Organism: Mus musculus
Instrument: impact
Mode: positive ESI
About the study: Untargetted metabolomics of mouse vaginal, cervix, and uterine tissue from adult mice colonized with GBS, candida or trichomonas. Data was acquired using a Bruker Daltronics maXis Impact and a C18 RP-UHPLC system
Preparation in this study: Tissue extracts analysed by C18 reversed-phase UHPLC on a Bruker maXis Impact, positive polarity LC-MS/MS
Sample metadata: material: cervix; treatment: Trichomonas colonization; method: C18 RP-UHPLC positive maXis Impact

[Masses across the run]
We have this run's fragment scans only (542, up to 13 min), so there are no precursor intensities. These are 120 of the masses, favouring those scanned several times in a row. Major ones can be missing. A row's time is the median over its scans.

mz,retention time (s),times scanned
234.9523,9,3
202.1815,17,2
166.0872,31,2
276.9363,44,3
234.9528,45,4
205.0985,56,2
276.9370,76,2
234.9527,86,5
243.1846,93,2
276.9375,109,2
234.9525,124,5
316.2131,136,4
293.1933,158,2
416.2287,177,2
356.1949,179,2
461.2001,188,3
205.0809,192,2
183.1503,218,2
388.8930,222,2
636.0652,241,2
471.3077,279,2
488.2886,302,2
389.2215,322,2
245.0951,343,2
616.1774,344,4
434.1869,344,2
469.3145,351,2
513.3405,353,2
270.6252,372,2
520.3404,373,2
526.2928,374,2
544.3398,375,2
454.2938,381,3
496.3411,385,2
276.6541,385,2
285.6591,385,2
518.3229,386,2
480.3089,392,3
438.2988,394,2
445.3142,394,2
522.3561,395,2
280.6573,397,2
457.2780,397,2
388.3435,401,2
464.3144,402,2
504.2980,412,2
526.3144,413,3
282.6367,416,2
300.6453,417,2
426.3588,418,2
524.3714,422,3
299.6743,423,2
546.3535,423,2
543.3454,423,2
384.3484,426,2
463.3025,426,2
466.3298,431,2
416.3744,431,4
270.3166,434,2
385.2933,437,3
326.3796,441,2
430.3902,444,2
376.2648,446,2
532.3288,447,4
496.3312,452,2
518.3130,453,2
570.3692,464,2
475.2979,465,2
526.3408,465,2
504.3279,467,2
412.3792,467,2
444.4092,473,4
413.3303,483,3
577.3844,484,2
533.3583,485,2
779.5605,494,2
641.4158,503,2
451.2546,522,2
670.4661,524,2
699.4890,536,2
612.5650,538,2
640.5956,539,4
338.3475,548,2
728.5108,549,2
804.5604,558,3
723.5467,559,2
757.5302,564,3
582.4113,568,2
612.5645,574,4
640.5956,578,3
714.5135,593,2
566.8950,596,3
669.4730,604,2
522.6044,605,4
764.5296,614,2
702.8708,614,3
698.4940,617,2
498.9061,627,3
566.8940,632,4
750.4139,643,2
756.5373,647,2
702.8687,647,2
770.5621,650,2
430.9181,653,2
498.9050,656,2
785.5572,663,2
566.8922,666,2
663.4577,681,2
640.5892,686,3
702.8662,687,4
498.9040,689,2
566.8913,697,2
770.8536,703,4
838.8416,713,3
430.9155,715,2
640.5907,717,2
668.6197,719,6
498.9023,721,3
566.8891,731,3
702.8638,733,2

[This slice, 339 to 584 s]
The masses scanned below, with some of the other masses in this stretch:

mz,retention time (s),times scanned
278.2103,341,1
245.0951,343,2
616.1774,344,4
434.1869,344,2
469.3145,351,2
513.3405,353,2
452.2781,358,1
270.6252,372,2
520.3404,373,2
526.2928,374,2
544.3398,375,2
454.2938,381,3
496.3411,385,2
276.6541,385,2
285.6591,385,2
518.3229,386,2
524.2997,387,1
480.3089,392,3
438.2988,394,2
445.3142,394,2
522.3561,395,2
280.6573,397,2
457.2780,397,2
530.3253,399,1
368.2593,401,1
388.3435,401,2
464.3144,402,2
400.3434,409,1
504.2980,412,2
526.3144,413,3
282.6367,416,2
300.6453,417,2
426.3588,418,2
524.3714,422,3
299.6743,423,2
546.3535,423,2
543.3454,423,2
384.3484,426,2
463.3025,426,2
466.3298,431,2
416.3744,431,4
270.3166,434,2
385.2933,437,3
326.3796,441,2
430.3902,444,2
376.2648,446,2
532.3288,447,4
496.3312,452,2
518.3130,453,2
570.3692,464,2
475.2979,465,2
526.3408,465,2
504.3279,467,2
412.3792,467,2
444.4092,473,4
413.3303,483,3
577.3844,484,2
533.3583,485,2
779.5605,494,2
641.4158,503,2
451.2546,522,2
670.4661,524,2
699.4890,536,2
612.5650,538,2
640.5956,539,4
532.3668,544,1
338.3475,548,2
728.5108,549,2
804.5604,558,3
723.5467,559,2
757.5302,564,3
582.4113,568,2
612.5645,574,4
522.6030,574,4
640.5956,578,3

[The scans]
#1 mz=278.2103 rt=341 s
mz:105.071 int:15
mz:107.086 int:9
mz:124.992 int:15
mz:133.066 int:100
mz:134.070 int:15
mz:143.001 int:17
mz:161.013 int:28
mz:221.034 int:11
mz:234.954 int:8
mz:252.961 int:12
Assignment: Small ions: 107.086 C8H11+, 105.071 C8H9+. Formula candidates: C17H28NO2+, score 0.09.

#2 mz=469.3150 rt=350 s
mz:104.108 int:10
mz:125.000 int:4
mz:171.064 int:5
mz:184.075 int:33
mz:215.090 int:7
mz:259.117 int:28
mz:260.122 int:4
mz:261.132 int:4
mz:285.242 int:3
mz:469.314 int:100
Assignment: Ion formula probably C22H47NO7P+. The selected precursor is its M+1 isotope peak. Confidence 0.73.

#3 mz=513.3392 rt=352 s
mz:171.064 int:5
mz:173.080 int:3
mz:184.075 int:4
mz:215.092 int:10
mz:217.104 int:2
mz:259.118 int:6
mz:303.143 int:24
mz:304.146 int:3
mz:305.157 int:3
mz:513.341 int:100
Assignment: Ion C26H50NaO8+, likely [M+Na]+ of C26H50O8; structure open. Confidence 0.76.

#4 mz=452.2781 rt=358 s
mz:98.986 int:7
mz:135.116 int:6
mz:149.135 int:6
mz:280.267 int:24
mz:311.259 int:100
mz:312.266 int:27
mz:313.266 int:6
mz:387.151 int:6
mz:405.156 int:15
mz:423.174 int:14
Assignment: Fragments: 311.259 C19H35O3+, 280.267 C18H34NO+. LPE 16:1, C21H42NO7P, [M+H]+; lysophosphatidylethanolamine by its class-specific fragments. The chain is known only by its carbons and double bonds.

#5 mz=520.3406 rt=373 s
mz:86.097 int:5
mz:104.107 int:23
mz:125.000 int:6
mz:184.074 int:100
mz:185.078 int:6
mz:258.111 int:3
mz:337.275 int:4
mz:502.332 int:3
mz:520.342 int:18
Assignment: LPC 18:2, C26H50NO7P, [M+H]+; lysophosphatidylcholine by its class-specific fragments.

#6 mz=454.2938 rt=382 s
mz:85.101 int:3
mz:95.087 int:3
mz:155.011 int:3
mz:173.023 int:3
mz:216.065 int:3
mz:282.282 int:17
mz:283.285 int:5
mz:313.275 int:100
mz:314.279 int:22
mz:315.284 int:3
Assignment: Fragments are those of a lysophosphatidylethanolamine. Mass fits LPE 16:0, C21H44NO7P, as [M+H]+.

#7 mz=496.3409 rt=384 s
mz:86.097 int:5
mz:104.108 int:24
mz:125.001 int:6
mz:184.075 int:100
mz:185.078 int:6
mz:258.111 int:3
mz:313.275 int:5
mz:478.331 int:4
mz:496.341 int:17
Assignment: Lipid: LPC 16:0 (C24H50NO7P, [M+H]+).

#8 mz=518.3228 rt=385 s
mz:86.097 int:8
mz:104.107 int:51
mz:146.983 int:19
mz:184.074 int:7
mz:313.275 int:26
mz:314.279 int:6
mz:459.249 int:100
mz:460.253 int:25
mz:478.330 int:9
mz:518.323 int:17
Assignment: Comes out with scan 7, and together they fit one molecule, C24H50NO7P, as [M+H]+ there and [M+Na]+ here. Fragments: 459.249 C21H41NaO7P+, 313.275 C19H37O3+, 146.983 C2H5NaO4P+, 104.107 C5H14NO+. C24H50NO7P, [M+Na]+: LPC 16:0 or an isomer (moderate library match).

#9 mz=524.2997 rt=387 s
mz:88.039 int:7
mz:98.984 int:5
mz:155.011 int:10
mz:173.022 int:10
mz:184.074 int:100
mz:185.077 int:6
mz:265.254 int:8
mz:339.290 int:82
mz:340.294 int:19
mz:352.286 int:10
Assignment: [M+H]+ of LPS 18:1, C24H46NO9P. Confidence 0.99.

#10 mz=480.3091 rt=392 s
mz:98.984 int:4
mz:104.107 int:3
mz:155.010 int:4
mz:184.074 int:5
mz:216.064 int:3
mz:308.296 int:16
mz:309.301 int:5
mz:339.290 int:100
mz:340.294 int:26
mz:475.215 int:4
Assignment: Lipid: LPE 18:1 (C23H46NO7P, [M+H]+).

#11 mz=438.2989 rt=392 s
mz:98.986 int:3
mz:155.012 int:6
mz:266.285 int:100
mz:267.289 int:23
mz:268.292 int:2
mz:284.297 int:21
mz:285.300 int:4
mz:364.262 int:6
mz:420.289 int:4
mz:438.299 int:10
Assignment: Lipid LPE O-16:1 (C21H44NO6P, [M+H]+), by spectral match. The chain is known only by its carbons and double bonds.

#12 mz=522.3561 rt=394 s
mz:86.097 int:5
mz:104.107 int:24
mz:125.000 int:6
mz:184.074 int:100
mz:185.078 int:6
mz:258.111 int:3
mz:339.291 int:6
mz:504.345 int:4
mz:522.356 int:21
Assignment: [M+H]+ of LPC 18:1, C26H52NO7P (rule-based lipid annotation). The chain is known only by its carbons and double bonds.

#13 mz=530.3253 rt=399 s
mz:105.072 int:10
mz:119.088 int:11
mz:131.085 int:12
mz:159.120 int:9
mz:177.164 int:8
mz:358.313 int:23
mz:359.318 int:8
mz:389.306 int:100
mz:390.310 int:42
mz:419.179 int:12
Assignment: Peaks explained: 389.306 C25H41O3+, 358.313 C24H40NO+, 177.164 C13H21+, 131.085 C10H11+. [M+H]+ of LPE 22:4, C27H48NO7P (rule-based lipid annotation). The chain is known only by its carbons and double bonds.

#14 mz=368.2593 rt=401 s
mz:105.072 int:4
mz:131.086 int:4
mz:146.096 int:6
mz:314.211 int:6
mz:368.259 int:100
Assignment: Composition C24H34NO2+; not identified further. Confidence 0.92.
Structure candidates for C24H33NO2 [M+H]+, most likely first:
- CCC=CCC(O)C=CC=CC=CC(O)CCN1CCc2ccccc2C1, p=0.23
- something else, p=0.77

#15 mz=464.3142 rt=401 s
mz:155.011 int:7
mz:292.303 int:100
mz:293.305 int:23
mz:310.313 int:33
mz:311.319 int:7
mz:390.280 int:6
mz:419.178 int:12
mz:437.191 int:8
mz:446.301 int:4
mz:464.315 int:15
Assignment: Assigned ions: 310.313 C20H40NO+, 292.303 C20H38N+. Ion C23H47NO6P+, likely [M+H]+ of C23H46NO6P; structure open. Confidence 0.98. Likely class: Glycerophospholipids.
Structure candidates for C23H46NO6P [M+H]+, most likely first:
- CCCCCC=CCC=CCCCCCCCCNCCOP(=O)(O)OCC(O)CO (in silico), p=0.14
- something else, p=0.86

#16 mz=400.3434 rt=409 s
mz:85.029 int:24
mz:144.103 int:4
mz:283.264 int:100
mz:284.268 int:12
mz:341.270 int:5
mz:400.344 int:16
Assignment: Composition C23H46NO4+; not identified further. Confidence 1.00.

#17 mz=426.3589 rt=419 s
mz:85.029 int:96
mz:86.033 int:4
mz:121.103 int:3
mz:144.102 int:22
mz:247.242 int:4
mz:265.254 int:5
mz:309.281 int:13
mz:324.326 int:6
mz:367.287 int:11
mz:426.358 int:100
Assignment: [M+H]+ of CAR 18:1, C25H47NO4 (rule-based lipid annotation). Double-bond position and branching are not determined.

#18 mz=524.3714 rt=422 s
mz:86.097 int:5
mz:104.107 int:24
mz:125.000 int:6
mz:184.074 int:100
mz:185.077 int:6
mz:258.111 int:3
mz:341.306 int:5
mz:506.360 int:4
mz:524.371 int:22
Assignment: Peaks explained: 341.306 C21H41O3+, 184.074 C5H15NO4P+, 125.000 C2H6O4P+, 104.107 C5H14NO+. Fragments are those of a lysophosphatidylcholine. Mass fits LPC 18:0, C26H54NO7P, as [M+H]+.

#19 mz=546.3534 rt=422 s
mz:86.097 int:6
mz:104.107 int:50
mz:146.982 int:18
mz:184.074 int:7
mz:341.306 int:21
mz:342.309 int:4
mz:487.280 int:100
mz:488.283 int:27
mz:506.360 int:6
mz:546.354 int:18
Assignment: Appears at about the same time as scan 18, and together they fit one molecule, C26H54NO7P, as [M+H]+ there and [M+Na]+ here. Fragments: 487.280 C23H45NaO7P+, 341.306 C21H41O3+, 146.982 C2H5NaO4P+, 104.107 C5H14NO+, 86.097 C5H12N+. Level 3: C26H54NO7P | [M+Na]+ | LPC 18:0 or isomer. Compound class: lysophosphatidylcholine.

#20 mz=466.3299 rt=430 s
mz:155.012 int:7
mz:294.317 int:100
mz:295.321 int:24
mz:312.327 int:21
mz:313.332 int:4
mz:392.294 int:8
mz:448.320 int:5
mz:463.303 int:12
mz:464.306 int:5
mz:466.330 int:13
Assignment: Ion C23H49NO6P+, likely [M+H]+ of C23H48NO6P; structure open. Confidence 0.98. Likely class: Glycerophospholipids.
Structure candidates for C23H48NO6P [M+H]+, most likely first:
- CCCCCCCCC=CCCCCCCCCNCCOP(=O)(O)OCC(O)CO (in silico), p=0.09
- something else, p=0.91

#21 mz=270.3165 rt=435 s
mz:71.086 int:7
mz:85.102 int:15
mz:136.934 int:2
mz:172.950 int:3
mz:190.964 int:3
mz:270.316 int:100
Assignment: Composition C18H40N+; not identified further. Confidence 1.00. Likely class: Organonitrogen compounds.

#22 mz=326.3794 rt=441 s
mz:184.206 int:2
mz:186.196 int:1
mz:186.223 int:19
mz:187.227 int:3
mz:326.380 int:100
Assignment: Didecyl-dimethylammonium, CCCCCCCCCC[N+](C)(C)CCCCCCCCCC or a close isomer (C22H48N, [M]+). Confidence 0.96. Likely class: Organonitrogen compounds.

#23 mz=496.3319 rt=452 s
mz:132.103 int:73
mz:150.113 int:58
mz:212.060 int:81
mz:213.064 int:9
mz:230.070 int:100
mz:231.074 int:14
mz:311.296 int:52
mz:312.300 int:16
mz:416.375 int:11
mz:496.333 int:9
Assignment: Assigned ions: 230.070 C6H16NO6S+, 212.060 C6H14NO5S+, 132.103 C6H14NO2+. Ion C24H50NO7S+, likely [M+H]+ of C24H49NO7S; structure open. Confidence 0.93.
Structure candidates for C24H49NO7S [M+H]+, most likely first:
- CCCCCCCCCCCCCCCCCC(=O)OCCN(CCO)CCOS(=O)(=O)O (in silico), p=0.21
- something else, p=0.79

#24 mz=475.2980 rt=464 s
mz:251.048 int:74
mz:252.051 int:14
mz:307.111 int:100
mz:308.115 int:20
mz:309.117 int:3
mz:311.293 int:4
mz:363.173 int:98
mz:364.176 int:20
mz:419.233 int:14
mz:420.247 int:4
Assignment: Fragment formulas: 363.173 C20H28O4P+, 307.111 C16H20O4P+, 251.048 C12H12O4P+. Ion C28H44O4P+, likely [M+H]+ of C28H43O4P; structure open. Confidence 0.90.

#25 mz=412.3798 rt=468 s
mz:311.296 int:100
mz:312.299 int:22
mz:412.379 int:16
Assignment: Ion formula probably C25H50NO3+. Confidence 0.74.
Structure candidates for C25H50NO3 [M]+, most likely first:
- 2-(4-methylmorpholin-4-ium-4-yl)ethyl octadecanoate, CCCCCCCCCCCCCCCCCC(=O)OCC[N+]1(C)CCOCC1, p=0.24
- something else, p=0.76

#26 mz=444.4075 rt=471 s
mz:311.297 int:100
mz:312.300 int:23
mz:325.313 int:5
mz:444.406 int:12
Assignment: Ion formula probably C26H54NO4+. Confidence 0.68.
Structure candidates for C26H54NO4 [M]+, most likely first:
- CCCCCCCCCCCCCCCCCC(=O)OCC[N+](C)(C)CCOCCO (in silico), p=0.11
- something else, p=0.89

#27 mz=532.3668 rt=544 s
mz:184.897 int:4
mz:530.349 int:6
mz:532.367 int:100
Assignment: Ion formula probably C29H51NNaO6+. This scan alone may not settle the call.

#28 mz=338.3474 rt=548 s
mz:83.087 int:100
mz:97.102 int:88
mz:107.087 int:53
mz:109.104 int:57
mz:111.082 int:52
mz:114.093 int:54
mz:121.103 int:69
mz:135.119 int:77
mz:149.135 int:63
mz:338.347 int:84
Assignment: Small ions: 114.093 C6H12NO+, 111.082 C7H11O+, 107.087 C8H11+, 97.102 C7H13+, 83.087 C6H11+.

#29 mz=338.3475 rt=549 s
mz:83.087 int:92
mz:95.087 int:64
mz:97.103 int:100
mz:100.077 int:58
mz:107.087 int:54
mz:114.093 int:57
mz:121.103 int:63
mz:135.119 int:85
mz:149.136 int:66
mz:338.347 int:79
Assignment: Small ions: 121.103 C9H13+, 114.093 C6H12NO+, 100.077 C5H10NO+.

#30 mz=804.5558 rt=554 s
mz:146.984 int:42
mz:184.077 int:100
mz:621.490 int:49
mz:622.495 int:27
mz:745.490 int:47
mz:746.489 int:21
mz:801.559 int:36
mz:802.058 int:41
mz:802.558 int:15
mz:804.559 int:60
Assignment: Composition C44H80NNaO8P+; not identified further. Confidence 0.98. Likely class: Glycerophospholipids.

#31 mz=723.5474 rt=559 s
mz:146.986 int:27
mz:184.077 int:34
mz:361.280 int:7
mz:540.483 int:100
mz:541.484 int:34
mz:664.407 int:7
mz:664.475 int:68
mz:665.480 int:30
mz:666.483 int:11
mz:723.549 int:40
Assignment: Assigned ions: 664.475 C36H68NNaO6P+, 540.483 C36H62NO2+, 184.077 C12H10NO+, 146.986 C4H4O4P+. Ion C39H77N2NaO6P+, likely [M+Na]+ of C39H77N2O6P; structure open. Confidence 0.98.

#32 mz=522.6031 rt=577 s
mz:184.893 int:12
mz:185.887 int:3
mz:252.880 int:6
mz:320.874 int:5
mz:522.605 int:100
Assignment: Ion formula probably C36H76N+. This scan alone may not settle the call.

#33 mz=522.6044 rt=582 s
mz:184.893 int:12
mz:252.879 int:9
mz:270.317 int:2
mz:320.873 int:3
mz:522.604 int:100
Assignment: Reads as inorganic or metal-containing ion. Confidence 0.80.

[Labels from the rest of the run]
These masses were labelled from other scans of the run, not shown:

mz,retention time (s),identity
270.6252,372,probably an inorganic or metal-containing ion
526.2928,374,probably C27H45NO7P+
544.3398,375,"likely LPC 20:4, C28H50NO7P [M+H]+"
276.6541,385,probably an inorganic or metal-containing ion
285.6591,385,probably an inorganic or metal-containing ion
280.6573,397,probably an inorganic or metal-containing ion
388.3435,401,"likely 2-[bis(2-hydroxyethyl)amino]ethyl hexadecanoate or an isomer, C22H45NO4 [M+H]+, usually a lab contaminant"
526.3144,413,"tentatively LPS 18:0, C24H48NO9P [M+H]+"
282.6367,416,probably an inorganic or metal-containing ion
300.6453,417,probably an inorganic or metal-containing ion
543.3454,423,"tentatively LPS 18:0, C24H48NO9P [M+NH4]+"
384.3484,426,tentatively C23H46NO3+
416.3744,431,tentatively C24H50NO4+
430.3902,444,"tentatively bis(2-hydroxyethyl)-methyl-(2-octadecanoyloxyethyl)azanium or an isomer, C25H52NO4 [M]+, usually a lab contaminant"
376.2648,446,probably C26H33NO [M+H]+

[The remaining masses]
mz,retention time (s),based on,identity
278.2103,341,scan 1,unlabelled
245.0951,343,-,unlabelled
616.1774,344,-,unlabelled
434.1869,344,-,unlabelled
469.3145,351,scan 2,perhaps an isotope peak of C22H47NO7P+
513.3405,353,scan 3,probably C26H50O8 [M+Na]+
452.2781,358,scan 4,"LPE 16:1, C21H42NO7P [M+H]+"
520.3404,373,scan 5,"LPC 18:2, C26H50NO7P [M+H]+"
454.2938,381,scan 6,"LPE 16:0, C21H44NO7P [M+H]+"
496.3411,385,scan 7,"LPC 16:0, C24H50NO7P [M+H]+"
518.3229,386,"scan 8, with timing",probably [M+Na]+ of the molecule that gives 496.3411 (LPC 16:0)
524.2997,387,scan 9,"LPS 18:1, C24H46NO9P [M+H]+"
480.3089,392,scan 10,"LPE 18:1, C23H46NO7P [M+H]+"
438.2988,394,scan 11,"putatively LPE O-16:1, C21H44NO6P [M+H]+"
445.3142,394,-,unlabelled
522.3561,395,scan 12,"LPC 18:1, C26H52NO7P [M+H]+"
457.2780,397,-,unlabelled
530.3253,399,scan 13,"LPE 22:4, C27H48NO7P [M+H]+"
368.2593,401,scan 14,C24H34NO2+
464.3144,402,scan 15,probably C23H46NO6P [M+H]+
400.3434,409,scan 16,C23H46NO4+
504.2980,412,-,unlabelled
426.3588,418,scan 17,"CAR 18:1, C25H47NO4 [M+H]+"
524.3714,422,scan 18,"LPC 18:0, C26H54NO7P [M+H]+"
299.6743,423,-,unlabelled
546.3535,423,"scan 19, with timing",probably [M+Na]+ of the molecule that gives 524.3714 (LPC 18:0)
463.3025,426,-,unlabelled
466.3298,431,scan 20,probably C23H48NO6P [M+H]+
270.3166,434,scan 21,C18H40N+
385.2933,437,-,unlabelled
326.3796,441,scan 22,"Didecyl-dimethylammonium or an isomer, C22H48N [M]+, usually a lab contaminant"
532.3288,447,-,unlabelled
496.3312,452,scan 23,probably C24H49NO7S [M+H]+
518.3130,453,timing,probably [M+Na]+ of the molecule that gives 496.3312 (C24H49NO7S)
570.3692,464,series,"likely a PEG-type polymer or detergent, in a series 44.026 Da apart in neutral mass"
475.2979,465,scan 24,probably C28H43O4P [M+H]+
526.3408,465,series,"likely a PEG-type polymer or detergent, in a series 44.026 Da apart in neutral mass"
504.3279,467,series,"likely a PEG-type polymer or detergent, in a series 44.026 Da apart in neutral mass"
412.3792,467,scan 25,tentatively C25H50NO3+
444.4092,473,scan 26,tentatively C26H54NO4+
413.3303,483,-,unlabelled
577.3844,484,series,"likely a PEG-type polymer or detergent, in a series 44.026 Da apart in neutral mass"
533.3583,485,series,"likely a PEG-type polymer or detergent, in a series 44.026 Da apart in neutral mass"
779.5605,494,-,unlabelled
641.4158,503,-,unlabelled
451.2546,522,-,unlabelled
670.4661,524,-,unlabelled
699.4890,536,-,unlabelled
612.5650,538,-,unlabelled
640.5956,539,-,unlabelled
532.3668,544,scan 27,tentatively C29H51NNaO6+
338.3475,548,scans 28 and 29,unlabelled
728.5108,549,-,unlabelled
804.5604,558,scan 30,C44H80NNaO8P+
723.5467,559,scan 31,probably C39H77N2O6P [M+Na]+
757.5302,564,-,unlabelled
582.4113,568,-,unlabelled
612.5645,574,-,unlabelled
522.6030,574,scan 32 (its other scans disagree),tentatively C36H76N+
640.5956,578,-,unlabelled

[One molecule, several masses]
- At 385 s, 2 masses probably come from one molecule, LPC 16:0 (C24H50NO7P): 496.3411 [M+H]+ and 518.3229 [M+Na]+.
- At 422 s, 2 masses probably come from one molecule, LPC 18:0 (C26H54NO7P): 524.3714 [M+H]+ and 546.3535 [M+Na]+.
- At 452 s, 2 masses probably come from one molecule, C24H49NO7S: 496.3312 [M+H]+ and 518.3130 [M+Na]+.